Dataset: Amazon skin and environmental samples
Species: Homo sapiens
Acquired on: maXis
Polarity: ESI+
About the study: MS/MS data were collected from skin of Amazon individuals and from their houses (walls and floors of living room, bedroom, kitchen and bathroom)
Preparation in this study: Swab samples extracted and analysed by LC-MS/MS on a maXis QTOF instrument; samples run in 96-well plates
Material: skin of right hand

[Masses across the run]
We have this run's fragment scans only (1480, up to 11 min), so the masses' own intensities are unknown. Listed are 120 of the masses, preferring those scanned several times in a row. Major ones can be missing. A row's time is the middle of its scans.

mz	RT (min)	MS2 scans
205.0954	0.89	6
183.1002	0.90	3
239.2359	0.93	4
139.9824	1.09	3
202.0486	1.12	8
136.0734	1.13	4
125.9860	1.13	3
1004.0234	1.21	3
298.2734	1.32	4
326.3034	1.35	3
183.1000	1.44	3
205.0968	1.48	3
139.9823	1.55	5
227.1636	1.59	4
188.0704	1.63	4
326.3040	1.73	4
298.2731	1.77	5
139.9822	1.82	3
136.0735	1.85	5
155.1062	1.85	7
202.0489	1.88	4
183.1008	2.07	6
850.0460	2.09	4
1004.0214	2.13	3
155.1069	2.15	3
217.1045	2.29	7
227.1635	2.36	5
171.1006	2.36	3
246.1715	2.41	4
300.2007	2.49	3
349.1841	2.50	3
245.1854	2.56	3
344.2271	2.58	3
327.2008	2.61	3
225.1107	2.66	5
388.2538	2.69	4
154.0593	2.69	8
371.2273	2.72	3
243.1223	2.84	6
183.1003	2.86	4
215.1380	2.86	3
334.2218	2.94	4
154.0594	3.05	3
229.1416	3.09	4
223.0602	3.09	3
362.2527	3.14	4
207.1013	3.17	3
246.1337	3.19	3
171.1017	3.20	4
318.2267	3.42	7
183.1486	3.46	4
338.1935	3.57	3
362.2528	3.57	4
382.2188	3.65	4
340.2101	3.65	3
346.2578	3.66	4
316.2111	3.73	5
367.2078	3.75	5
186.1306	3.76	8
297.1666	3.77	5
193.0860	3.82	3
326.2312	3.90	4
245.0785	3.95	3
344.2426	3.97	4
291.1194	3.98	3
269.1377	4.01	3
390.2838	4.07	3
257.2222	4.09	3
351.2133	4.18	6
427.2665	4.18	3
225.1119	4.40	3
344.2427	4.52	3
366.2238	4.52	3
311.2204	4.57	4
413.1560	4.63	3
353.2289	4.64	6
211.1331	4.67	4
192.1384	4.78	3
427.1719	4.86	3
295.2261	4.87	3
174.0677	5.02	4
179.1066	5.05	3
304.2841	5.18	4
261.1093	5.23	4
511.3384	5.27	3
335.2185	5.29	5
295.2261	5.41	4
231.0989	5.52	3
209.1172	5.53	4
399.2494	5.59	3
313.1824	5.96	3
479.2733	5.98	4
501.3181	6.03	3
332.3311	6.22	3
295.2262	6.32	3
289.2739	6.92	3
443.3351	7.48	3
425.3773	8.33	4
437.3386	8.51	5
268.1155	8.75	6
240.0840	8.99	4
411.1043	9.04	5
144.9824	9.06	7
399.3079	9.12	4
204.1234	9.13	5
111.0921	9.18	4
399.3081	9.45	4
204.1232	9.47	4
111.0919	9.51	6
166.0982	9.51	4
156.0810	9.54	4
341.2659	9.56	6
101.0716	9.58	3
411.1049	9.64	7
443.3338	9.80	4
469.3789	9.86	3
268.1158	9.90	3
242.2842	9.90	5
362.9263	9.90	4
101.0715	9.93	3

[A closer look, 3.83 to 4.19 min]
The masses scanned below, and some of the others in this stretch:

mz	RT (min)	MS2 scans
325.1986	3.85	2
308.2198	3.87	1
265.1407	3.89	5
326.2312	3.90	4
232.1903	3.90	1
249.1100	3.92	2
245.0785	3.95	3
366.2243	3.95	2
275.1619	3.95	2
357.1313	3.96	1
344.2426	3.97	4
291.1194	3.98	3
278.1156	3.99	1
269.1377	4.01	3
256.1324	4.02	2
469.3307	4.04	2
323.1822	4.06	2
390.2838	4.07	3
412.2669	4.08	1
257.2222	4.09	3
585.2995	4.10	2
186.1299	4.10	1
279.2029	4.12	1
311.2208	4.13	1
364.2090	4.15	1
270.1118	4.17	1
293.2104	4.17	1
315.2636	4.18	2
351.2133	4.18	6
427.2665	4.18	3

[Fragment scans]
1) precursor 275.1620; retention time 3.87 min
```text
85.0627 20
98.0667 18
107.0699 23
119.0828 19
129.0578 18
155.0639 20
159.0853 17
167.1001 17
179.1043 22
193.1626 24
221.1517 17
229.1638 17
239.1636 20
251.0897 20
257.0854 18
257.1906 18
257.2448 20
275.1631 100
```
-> By mass alone: 107.0699 C4H11O3+.

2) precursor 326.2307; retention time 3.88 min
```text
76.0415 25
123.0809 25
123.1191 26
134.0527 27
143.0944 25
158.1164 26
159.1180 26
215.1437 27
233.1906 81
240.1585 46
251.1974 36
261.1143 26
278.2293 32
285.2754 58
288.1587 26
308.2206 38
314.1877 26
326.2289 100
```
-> Neutral losses: H2O to 308.2206, C2H5NO2 to 251.1974. By mass alone: 123.0809 C8H11O+.

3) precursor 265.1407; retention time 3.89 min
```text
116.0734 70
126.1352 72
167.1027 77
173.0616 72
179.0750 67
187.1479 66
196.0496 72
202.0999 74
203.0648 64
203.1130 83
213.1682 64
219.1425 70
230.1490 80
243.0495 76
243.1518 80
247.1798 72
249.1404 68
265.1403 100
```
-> Tentative composition C13H22NaO4+. This ion alone may not settle the call. Much of the strong signal is not assigned to this ion.

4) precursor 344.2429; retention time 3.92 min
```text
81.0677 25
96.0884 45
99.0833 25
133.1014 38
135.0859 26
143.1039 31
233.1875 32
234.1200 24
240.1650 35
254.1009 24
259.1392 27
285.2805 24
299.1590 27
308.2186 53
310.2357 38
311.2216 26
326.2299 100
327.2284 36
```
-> Tentative composition C18H34NO5+. Much of the strong signal is not assigned to this ion.

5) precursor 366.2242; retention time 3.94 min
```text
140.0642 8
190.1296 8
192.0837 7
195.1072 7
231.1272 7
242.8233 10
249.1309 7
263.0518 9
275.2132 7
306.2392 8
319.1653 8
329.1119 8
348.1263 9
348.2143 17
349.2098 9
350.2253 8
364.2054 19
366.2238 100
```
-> Tentative composition C18H33NNaO5+. This ion alone may not settle the call.

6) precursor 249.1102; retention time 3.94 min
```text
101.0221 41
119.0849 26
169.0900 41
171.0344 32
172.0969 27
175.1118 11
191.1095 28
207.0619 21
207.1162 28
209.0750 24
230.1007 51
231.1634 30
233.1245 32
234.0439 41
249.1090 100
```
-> The ion is C12H18NaO4+. This ion alone may not settle the call.

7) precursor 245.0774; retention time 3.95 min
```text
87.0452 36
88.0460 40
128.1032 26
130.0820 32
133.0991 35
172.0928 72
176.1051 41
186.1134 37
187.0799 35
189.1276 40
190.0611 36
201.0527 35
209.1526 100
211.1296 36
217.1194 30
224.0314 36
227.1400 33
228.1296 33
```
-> Tentative composition C12H14NaO4+. This ion alone may not settle the call. Much of the strong signal is not assigned to this ion.

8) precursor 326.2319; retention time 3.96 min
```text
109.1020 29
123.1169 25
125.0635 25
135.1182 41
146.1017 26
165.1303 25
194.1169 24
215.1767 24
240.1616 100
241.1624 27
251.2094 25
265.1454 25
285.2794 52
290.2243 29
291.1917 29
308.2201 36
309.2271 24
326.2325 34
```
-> Tentative composition C18H32NO4+.

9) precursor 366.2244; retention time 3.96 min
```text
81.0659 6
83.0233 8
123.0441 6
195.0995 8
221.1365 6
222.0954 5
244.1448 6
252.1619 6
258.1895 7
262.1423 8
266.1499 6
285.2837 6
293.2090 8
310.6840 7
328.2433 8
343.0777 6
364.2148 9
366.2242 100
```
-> Tentative composition C18H33NNaO5+. This ion alone may not settle the call.

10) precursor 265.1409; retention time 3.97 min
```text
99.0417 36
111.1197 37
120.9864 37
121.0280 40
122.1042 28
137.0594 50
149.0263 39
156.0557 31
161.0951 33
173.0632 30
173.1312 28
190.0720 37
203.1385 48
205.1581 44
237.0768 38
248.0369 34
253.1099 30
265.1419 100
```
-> Tentative composition C13H22NaO4+. This ion alone may not settle the call. Much of the strong signal is not assigned to this ion.

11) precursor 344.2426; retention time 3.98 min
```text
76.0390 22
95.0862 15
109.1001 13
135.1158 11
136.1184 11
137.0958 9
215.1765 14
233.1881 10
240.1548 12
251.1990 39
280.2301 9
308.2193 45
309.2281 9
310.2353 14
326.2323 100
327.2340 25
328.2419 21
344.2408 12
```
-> Tentative composition C18H34NO5+. Confidence 0.88.
Peak formulas, by exact mass:
  344.2408 = precursor
  326.2323 = C18H32NO4+ (H2O lost)
  251.1990 = C16H27O2+ (C2H7NO3 lost)
  137.0958 = C9H13O+
  135.1158 = C10H15+
  109.1001 = C8H13+
  95.0862 = C7H11+
  76.0390 = C2H6NO2+

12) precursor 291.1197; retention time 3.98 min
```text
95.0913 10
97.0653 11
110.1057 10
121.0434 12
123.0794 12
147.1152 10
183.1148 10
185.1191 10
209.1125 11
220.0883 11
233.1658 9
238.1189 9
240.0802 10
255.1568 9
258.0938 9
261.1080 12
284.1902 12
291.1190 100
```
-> Tentative composition C14H20NaO5+. This scan alone may not settle the call.

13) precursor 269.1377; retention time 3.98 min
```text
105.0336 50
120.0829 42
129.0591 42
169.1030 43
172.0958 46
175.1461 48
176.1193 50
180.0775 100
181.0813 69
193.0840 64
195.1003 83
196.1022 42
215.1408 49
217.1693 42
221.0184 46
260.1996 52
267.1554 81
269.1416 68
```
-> Unassigned.

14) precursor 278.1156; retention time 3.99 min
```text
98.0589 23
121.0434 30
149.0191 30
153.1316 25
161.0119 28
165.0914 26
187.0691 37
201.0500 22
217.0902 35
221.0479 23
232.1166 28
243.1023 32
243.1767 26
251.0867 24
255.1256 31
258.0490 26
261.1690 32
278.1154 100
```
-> The ion is C16H17NNaO2+. This ion alone may not settle the call. Much of the strong signal is not assigned to this ion.

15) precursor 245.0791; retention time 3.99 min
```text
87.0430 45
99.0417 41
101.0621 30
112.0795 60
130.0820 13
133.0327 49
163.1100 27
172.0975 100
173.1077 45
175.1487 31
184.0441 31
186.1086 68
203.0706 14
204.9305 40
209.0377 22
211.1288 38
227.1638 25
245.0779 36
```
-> The ion is C12H14NaO4+. This ion alone may not settle the call. Much of the strong signal is not assigned to this ion.

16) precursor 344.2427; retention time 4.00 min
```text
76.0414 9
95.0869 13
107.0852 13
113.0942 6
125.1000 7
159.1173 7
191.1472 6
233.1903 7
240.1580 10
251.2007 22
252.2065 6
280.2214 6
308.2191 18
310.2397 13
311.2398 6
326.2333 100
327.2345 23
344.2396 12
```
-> The ion is C18H34NO5+. Confidence 0.94.
Peak formulas, by exact mass:
  344.2396 = precursor
  326.2333 = C18H32NO4+ (H2O lost)
  251.2007 = C16H27O2+ (C2H7NO3 lost)
  240.1580 = C13H22NO3+
  233.1903 = C16H25O+
  159.1173 = C12H15+
  107.0852 = C8H11+

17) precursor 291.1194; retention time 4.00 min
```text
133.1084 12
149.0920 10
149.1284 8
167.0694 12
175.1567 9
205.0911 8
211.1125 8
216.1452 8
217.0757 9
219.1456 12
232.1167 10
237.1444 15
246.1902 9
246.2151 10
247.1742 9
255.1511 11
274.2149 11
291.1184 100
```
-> Tentative composition C14H20NaO5+. This scan alone may not settle the call.

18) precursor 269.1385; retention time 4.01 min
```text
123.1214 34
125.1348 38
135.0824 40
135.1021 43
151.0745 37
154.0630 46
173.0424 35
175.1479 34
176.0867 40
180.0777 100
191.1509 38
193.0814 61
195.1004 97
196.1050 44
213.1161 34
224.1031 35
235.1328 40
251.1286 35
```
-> Neutral losses: H2O to 251.1286. By mass alone: 135.1021 C6H15O3+.

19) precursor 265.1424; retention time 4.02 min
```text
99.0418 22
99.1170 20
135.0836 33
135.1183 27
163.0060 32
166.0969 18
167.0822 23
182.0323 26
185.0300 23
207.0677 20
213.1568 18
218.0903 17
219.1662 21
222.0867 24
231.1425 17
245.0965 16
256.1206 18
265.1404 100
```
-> Tentative composition C13H22NaO4+. This ion alone may not settle the call.

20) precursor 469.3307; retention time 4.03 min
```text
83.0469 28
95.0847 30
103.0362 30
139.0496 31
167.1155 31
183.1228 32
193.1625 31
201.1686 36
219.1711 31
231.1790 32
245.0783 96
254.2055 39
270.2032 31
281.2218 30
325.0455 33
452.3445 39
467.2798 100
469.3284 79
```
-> Tentative composition C30H45O4+. This scan alone may not settle the call. Much of the strong signal is not assigned to this ion.

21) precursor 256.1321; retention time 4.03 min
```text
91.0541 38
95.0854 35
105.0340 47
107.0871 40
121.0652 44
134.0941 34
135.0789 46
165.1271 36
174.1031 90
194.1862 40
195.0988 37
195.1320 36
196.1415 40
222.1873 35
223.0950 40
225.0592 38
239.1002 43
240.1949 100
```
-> The ion is C16H18NO2+. This scan alone may not settle the call. Much of the strong signal is not assigned to this ion.

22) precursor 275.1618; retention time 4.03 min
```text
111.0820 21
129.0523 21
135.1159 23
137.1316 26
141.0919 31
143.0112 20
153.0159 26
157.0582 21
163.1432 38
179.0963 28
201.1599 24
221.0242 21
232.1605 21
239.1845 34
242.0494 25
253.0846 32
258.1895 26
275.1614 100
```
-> Tentative composition C15H24NaO3+. This ion alone may not settle the call. Much of the strong signal is not assigned to this ion.

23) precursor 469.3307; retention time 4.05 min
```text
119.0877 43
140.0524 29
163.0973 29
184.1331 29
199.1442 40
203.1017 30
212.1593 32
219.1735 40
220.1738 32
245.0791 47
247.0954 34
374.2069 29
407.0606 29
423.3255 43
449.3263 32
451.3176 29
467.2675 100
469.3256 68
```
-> Neutral losses: H2O to 451.3176, CH2O2 to 423.3255.

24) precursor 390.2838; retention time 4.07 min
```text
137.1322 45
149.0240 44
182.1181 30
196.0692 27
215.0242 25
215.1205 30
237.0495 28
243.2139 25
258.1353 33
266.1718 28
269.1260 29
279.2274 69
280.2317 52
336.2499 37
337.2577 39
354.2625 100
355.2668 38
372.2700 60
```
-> Neutral losses: 2 H2O to 354.2625, 3 H2O to 336.2499. By mass alone: 137.1322 C10H17+.

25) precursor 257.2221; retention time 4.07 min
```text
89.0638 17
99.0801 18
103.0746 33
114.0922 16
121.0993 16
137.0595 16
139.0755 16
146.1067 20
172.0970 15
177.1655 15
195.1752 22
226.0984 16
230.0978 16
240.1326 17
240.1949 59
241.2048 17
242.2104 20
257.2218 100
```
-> Neutral losses: NH3 to 240.1949. Candidate ion formulas, none certain: C14H29N2O2+ 0.84. Top candidate: [M+H]+ of C14H28N2O2. Assuming C14H29N2O2+: fragment formulas: 240.1949 C14H26NO2+, 195.1752 C13H23O+, 139.0755 C8H11O2+, 137.0595 C8H9O2+, 114.0922 C6H12NO+, 103.0746 C5H11O2+, 99.0801 C6H11O+.

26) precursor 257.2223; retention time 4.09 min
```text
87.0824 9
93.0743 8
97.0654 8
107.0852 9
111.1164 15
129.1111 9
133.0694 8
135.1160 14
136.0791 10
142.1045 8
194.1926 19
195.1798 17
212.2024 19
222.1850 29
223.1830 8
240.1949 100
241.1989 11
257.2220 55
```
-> Tentative composition C14H29N2O2+. Confidence 0.54.
Peak formulas, by exact mass:
  257.2220 = precursor
  240.1949 = C14H26NO2+ (NH3 lost)
  222.1850 = C14H24NO+ (H2O + NH3 lost)
  135.1160 = C10H15+
  111.1164 = C8H15+
  107.0852 = C8H11+
  97.0654 = C6H9O+

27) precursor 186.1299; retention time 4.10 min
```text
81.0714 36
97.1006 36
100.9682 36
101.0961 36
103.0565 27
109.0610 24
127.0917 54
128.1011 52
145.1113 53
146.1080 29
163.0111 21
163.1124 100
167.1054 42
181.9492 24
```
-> By mass alone: 97.1006 C7H13+.

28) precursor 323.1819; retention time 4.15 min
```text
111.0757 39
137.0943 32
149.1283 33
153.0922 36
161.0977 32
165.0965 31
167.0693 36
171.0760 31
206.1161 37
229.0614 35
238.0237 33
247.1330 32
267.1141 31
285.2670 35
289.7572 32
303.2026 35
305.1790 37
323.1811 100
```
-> By mass alone: 149.1283 C6H17N2O2+.

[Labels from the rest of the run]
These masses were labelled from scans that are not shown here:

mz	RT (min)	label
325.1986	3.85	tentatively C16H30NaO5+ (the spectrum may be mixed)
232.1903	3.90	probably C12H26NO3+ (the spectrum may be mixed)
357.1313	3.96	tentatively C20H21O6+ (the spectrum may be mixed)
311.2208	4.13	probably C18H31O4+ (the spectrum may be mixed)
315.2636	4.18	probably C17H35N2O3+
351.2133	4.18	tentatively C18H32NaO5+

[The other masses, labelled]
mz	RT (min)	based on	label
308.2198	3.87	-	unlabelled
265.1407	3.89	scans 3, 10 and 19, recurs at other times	tentatively C13H22NaO4+ (the spectrum may be mixed) (perhaps background, or a peak's tail)
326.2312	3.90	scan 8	tentatively C18H32NO4+
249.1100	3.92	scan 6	probably C12H18NaO4+
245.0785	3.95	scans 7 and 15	tentatively C12H14NaO4+ (the spectrum may be mixed)
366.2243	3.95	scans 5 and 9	tentatively C18H33NNaO5+
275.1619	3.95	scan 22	tentatively C15H24NaO3+ (the spectrum may be mixed)
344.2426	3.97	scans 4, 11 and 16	tentatively C18H34NO5+ (the spectrum may be mixed)
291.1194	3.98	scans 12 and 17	tentatively C14H20NaO5+
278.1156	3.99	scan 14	probably C16H17NNaO2+ (the spectrum may be mixed)
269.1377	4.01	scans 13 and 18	unlabelled
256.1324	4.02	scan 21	probably C16H18NO2+ (the spectrum may be mixed)
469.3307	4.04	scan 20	tentatively C30H45O4+ (the spectrum may be mixed)
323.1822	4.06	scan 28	unlabelled
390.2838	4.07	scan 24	unlabelled
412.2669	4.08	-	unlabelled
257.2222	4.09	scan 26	tentatively C14H29N2O2+
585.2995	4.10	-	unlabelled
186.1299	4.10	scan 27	unlabelled
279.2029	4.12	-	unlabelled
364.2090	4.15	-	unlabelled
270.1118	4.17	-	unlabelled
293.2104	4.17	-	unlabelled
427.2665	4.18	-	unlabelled